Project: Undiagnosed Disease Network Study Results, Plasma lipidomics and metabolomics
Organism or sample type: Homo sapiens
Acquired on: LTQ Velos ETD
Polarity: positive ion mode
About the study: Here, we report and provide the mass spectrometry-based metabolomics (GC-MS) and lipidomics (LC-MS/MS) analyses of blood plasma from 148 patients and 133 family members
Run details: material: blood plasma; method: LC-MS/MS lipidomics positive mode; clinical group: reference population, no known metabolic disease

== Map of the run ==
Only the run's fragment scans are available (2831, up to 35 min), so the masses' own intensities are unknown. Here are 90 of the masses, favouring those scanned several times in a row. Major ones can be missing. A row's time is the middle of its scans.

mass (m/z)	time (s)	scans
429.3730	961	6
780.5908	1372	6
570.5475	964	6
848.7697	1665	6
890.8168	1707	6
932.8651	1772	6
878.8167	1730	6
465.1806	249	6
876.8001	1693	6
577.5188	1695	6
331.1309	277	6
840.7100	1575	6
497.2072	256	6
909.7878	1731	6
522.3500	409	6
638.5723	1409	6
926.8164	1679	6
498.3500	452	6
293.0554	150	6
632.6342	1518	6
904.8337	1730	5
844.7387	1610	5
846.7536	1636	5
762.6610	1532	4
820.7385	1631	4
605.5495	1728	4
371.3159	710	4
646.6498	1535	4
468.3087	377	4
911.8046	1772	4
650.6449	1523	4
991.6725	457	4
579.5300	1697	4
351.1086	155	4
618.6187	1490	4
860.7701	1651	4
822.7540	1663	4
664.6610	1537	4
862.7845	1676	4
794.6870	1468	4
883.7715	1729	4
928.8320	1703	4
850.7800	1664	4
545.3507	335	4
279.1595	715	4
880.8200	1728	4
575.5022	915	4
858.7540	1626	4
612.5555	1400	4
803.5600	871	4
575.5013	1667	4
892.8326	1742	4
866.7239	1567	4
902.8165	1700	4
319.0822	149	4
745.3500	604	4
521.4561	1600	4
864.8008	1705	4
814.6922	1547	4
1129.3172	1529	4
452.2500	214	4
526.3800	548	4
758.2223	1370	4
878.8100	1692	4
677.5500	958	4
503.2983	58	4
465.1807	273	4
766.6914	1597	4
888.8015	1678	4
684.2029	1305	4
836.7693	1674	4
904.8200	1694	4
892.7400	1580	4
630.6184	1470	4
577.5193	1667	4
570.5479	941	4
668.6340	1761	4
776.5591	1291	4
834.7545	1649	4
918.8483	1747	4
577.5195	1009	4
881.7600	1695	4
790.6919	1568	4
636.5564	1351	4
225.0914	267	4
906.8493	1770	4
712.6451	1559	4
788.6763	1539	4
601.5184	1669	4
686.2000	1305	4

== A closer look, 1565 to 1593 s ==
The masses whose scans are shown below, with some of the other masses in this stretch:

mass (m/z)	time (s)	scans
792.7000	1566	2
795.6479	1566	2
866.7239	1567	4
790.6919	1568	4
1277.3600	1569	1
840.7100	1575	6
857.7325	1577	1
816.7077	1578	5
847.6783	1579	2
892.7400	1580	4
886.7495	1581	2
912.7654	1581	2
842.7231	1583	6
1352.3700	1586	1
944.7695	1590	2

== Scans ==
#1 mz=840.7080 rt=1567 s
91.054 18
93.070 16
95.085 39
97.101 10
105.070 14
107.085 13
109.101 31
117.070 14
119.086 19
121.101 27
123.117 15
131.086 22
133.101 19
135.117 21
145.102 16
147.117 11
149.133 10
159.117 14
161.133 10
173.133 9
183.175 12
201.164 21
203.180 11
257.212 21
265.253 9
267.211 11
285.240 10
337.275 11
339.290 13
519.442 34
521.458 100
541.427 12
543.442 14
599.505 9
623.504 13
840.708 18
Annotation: Level 3: TG 50:6 | C53H90O6 | [M+NH4]+.
Peak assignments: 91.054 C7H7+; 93.070 C7H9+; 95.085 C7H11+; 97.101 C7H13+; 105.070 C8H9+; 107.085 C8H11+; 109.101 C8H13+; 117.070 C9H9+; 119.086 C9H11+; 121.101 C9H13+; 123.117 C9H15+; 131.086 C10H11+; 133.101 C10H13+; 135.117 C10H15+; 145.102 C11H13+; 147.117 C11H15+; 149.133 C11H17+; 159.117 C12H15+; 161.133 C12H17+; 173.133 C13H17+; 183.175 C12H23O+; 201.164 C15H21+; 203.180 C15H23+; 257.212 C15H29O3+; 265.253 C18H33O+; 267.211 C20H27+; 337.275 C21H37O3+; 339.290 C21H39O3+; 519.442 C33H59O4+; 521.458 C33H61O4+; 541.427 C35H57O4+; 543.442 C35H59O4+; 599.505 C39H67O4+; 623.504 C41H67O4+; 840.708 C53H94NO6+ (precursor)

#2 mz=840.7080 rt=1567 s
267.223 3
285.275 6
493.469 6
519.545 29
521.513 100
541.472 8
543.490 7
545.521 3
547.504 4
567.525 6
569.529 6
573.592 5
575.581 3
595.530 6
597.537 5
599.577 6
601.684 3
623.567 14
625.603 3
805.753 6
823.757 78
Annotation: Best ion formula, uncertain: C53H94NO6+.

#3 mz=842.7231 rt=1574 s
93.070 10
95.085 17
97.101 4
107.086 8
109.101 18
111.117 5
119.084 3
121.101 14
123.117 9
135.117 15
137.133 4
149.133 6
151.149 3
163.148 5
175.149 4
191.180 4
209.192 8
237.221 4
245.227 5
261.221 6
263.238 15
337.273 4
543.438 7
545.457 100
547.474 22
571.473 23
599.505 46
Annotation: Level 3: TG 50:5 | C53H92O6 | [M+NH4]+.
Peak assignments: 93.070 C7H9+; 95.085 C7H11+; 107.086 C8H11+; 109.101 C8H13+; 111.117 C8H15+; 121.101 C9H13+; 123.117 C9H15+; 135.117 C10H15+; 137.133 C10H17+; 149.133 C11H17+; 163.148 C12H19+; 175.149 C13H19+; 191.180 C14H23+; 237.221 C16H29O+; 245.227 C18H29+; 261.221 C18H29O+; 263.238 C18H31O+; 337.273 C21H37O3+; 545.457 C35H61O4+; 547.474 C35H63O4+; 571.473 C37H63O4+; 599.505 C39H67O4+

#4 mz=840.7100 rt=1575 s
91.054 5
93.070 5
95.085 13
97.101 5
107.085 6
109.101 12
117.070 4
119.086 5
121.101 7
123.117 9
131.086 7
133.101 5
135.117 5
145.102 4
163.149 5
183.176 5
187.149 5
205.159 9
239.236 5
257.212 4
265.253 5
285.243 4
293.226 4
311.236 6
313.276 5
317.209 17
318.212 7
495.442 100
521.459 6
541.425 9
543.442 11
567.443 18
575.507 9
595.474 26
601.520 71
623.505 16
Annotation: Level 3: TG 50:6 | C53H90O6 | [M+NH4]+.
Peak assignments: 91.054 C7H7+; 93.070 C7H9+; 95.085 C7H11+; 97.101 C7H13+; 107.085 C8H11+; 109.101 C8H13+; 117.070 C9H9+; 119.086 C9H11+; 121.101 C9H13+; 123.117 C9H15+; 131.086 C10H11+; 133.101 C10H13+; 135.117 C10H15+; 145.102 C11H13+; 163.149 C12H19+; 183.176 C12H23O+; 187.149 C14H19+; 205.159 C14H21O+; 265.253 C18H33O+; 285.243 C17H33O3+; 311.236 C22H31O+; 495.442 C31H59O4+; 541.425 C35H57O4+; 543.442 C35H59O4+; 567.443 C37H59O4+; 595.474 C39H63O4+; 601.520 C39H69O4+; 623.505 C41H67O4+

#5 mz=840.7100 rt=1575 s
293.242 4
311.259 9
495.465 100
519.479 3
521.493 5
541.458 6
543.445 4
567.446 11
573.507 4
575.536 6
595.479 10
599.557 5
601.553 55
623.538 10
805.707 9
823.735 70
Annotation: Best ion formula, uncertain: C53H94NO6+. Estimated probability 0.66. Class: Glycerolipids.
Peak assignments: 311.259 C19H35O3+; 521.493 C34H65O3+; 595.479 C35H65NO6+•; 601.553 C40H73O3+; 623.538 C42H71O3+

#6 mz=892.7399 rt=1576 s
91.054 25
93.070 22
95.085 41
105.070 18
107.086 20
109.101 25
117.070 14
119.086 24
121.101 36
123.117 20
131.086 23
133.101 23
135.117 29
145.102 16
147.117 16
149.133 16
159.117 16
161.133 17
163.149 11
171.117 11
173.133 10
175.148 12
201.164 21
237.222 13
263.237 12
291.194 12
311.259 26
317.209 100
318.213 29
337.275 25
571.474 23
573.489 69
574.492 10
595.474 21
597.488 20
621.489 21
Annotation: [M+NH4]+ of TG 54:8, C57H94O6 (rule-based lipid annotation).
Peak assignments: 91.054 C7H7+; 93.070 C7H9+; 95.085 C7H11+; 105.070 C8H9+; 107.086 C8H11+; 109.101 C8H13+; 117.070 C9H9+; 119.086 C9H11+; 121.101 C9H13+; 123.117 C9H15+; 131.086 C10H11+; 133.101 C10H13+; 135.117 C10H15+; 145.102 C11H13+; 147.117 C11H15+; 149.133 C11H17+; 159.117 C12H15+; 161.133 C12H17+; 163.149 C12H19+; 171.117 C13H15+; 173.133 C13H17+; 175.148 C13H19+; 201.164 C15H21+; 237.222 C16H29O+; 263.237 C18H31O+; 311.259 C19H35O3+; 337.275 C21H37O3+; 571.474 C37H63O4+; 573.489 C37H65O4+; 595.474 C39H63O4+; 597.488 C39H65O4+; 621.489 C41H65O4+

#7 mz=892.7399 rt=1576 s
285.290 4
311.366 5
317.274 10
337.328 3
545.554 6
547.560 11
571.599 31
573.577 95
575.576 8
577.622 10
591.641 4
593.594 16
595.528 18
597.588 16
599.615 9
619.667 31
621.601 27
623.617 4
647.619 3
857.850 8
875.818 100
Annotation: Best ion formula, uncertain: C57H98NO6+.

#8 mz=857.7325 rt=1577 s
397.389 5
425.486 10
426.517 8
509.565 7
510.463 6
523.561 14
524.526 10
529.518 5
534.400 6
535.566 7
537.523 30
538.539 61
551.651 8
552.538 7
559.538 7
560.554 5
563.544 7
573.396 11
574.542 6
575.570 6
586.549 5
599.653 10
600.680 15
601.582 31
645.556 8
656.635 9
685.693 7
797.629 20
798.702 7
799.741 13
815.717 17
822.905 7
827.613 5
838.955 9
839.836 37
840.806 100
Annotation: Best ion formula, uncertain: C53H97N2O6+. This ion alone may not settle the call.

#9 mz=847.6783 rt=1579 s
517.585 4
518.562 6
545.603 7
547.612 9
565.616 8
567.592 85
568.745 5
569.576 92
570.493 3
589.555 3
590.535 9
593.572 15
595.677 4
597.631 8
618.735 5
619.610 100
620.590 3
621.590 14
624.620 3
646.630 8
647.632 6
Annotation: Comes out with scan 3, and together they fit one molecule, C53H92O6, as [M+NH4]+ there and [M+Na]+ here. That would make the ion C53H92NaO6+.

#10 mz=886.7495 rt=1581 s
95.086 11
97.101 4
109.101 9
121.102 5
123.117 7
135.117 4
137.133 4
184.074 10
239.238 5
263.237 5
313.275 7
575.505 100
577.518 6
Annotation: C55H100NO7+; most likely C55H96O7 as [M+NH4]+. No structure assigned. Estimated probability 0.89. Class: Glycerolipids.
Peak assignments: 95.086 C7H11+; 109.101 C8H13+; 121.102 C9H13+; 123.117 C9H15+; 135.117 C10H15+; 137.133 C10H17+; 239.238 C16H31O+; 263.237 C18H31O+; 313.275 C19H37O3+; 575.505 C37H67O4+; 577.518 C37H69O4+

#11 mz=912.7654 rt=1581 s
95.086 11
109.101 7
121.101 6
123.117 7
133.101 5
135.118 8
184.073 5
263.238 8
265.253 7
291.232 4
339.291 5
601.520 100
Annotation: Best ion formula, uncertain: C57H102NO7+.
Peak assignments: 95.086 C7H11+; 109.101 C8H13+; 121.101 C9H13+; 123.117 C9H15+; 133.101 C10H13+; 135.118 C10H15+; 263.238 C18H31O+; 265.253 C18H33O+; 291.232 C19H31O2+; 339.291 C21H39O3+; 601.520 C39H69O4+

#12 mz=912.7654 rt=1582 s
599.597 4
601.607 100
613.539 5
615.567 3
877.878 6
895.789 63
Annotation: Best ion formula, uncertain: C57H102NO7+. This scan alone may not settle the call.

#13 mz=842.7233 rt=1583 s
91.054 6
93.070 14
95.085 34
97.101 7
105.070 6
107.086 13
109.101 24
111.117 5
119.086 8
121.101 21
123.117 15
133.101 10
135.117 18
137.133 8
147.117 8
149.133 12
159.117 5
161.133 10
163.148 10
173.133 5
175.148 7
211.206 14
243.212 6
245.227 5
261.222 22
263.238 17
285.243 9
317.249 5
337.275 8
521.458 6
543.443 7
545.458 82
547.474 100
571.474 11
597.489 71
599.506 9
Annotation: Level 3: TG 50:5 | C53H92O6 | [M+NH4]+.
Peak assignments: 91.054 C7H7+; 93.070 C7H9+; 95.085 C7H11+; 97.101 C7H13+; 105.070 C8H9+; 107.086 C8H11+; 109.101 C8H13+; 111.117 C8H15+; 119.086 C9H11+; 121.101 C9H13+; 123.117 C9H15+; 133.101 C10H13+; 135.117 C10H15+; 137.133 C10H17+; 147.117 C11H15+; 149.133 C11H17+; 159.117 C12H15+; 161.133 C12H17+; 163.148 C12H19+; 173.133 C13H17+; 175.148 C13H19+; 211.206 C14H27O+; 243.212 C18H27+; 245.227 C18H29+; 261.222 C18H29O+; 263.238 C18H31O+; 285.243 C17H33O3+; 317.249 C21H33O2+; 337.275 C21H37O3+; 521.458 C33H61O4+; 543.443 C35H59O4+; 545.458 C35H61O4+; 547.474 C35H63O4+; 571.474 C37H63O4+; 597.489 C39H65O4+; 599.506 C39H67O4+

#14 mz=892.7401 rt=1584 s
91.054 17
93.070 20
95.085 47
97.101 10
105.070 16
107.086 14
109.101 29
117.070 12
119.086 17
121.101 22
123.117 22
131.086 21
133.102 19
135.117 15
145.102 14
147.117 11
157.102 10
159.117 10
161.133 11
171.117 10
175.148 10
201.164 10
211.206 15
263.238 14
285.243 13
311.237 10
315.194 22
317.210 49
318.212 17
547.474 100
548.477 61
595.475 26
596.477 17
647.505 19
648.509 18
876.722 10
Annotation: triacylglycerol; TG 54:8; C57H94O6; [M+NH4]+. Sum composition; the individual chains are not resolved.
Peak assignments: 91.054 C7H7+; 93.070 C7H9+; 95.085 C7H11+; 97.101 C7H13+; 105.070 C8H9+; 107.086 C8H11+; 109.101 C8H13+; 117.070 C9H9+; 119.086 C9H11+; 121.101 C9H13+; 123.117 C9H15+; 131.086 C10H11+; 133.102 C10H13+; 135.117 C10H15+; 145.102 C11H13+; 147.117 C11H15+; 157.102 C12H13+; 159.117 C12H15+; 161.133 C12H17+; 171.117 C13H15+; 175.148 C13H19+; 201.164 C15H21+; 211.206 C14H27O+; 263.238 C18H31O+; 285.243 C17H33O3+; 311.237 C22H31O+; 547.474 C35H63O4+; 595.475 C39H63O4+; 647.505 C43H67O4+; 876.722 C57H96O6+•

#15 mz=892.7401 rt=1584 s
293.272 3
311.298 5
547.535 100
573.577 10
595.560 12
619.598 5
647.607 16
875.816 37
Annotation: The ion is C57H98NO6+. Estimated probability 0.98. Class: Glycerolipids. This scan alone may not settle the call.

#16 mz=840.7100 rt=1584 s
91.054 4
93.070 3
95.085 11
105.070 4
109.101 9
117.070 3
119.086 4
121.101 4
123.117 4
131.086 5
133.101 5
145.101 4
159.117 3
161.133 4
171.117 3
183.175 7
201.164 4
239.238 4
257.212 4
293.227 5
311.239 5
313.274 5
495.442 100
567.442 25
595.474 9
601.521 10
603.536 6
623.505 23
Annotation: Level 3: TG 50:6 | C53H90O6 | [M+NH4]+.
Peak assignments: 95.085 C7H11+; 109.101 C8H13+; 119.086 C9H11+; 123.117 C9H15+; 131.086 C10H11+; 133.101 C10H13+; 183.175 C12H23O+; 239.238 C16H31O+; 293.227 C22H29+; 311.239 C22H31O+; 313.274 C19H37O3+; 495.442 C31H59O4+; 567.442 C37H59O4+; 595.474 C39H63O4+; 601.521 C39H69O4+; 603.536 C39H71O4+; 623.505 C41H67O4+

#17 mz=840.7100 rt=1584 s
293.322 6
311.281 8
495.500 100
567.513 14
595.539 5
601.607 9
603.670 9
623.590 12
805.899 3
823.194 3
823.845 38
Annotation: The ion is C53H94NO6+. Estimated probability 0.96. Class: Glycerolipids. This scan alone may not settle the call.
Peak assignments: 293.322 C21H41+; 567.513 C39H67O2+

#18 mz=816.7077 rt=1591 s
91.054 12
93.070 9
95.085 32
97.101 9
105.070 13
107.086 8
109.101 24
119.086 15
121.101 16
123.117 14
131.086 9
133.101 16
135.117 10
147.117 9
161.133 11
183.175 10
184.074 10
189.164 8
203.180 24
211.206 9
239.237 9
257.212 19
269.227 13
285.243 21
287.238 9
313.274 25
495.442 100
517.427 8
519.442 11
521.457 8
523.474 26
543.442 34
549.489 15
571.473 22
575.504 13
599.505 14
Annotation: [M+NH4]+ of TG 48:4, C51H90O6 (rule-based lipid annotation).
Peak assignments: 91.054 C7H7+; 93.070 C7H9+; 95.085 C7H11+; 97.101 C7H13+; 105.070 C8H9+; 107.086 C8H11+; 109.101 C8H13+; 119.086 C9H11+; 121.101 C9H13+; 123.117 C9H15+; 131.086 C10H11+; 133.101 C10H13+; 135.117 C10H15+; 147.117 C11H15+; 161.133 C12H17+; 183.175 C12H23O+; 189.164 C14H21+; 203.180 C15H23+; 211.206 C14H27O+; 239.237 C16H31O+; 257.212 C15H29O3+; 269.227 C20H29+; 285.243 C17H33O3+; 287.238 C20H31O+; 313.274 C19H37O3+; 495.442 C31H59O4+; 517.427 C33H57O4+; 519.442 C33H59O4+; 521.457 C33H61O4+; 523.474 C33H63O4+; 543.442 C35H59O4+; 549.489 C35H65O4+; 571.473 C37H63O4+; 575.504 C37H67O4+; 599.505 C39H67O4+

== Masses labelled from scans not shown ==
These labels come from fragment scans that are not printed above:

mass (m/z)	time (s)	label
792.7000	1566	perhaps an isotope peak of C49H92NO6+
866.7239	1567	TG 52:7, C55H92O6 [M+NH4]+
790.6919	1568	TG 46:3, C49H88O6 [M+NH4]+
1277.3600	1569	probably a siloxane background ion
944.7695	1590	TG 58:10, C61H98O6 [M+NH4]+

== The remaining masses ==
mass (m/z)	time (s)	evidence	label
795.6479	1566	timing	probably [M+Na]+ of the molecule that gives 790.6919 (TG 46:3)
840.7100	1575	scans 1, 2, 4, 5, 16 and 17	TG 50:6, C53H90O6 [M+NH4]+
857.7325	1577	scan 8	tentatively C53H97N2O6+
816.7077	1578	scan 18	TG 48:4, C51H90O6 [M+NH4]+
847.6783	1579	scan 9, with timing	probably [M+Na]+ of the molecule that gives 842.7231 (TG 50:5)
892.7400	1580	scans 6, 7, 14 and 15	TG 54:8, C57H94O6 [M+NH4]+
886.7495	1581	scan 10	probably C55H96O7 [M+NH4]+
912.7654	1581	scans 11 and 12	tentatively C57H102NO7+
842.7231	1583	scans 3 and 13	TG 50:5, C53H92O6 [M+NH4]+
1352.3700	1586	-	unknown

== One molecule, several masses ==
- At 1568 s, 2 masses probably come from one molecule, TG 46:3 (C49H88O6): 790.6919 [M+NH4]+ and 795.6479 [M+Na]+.
- At 1583 s, 2 masses probably come from one molecule, TG 50:5 (C53H92O6): 842.7231 [M+NH4]+ and 847.6783 [M+Na]+.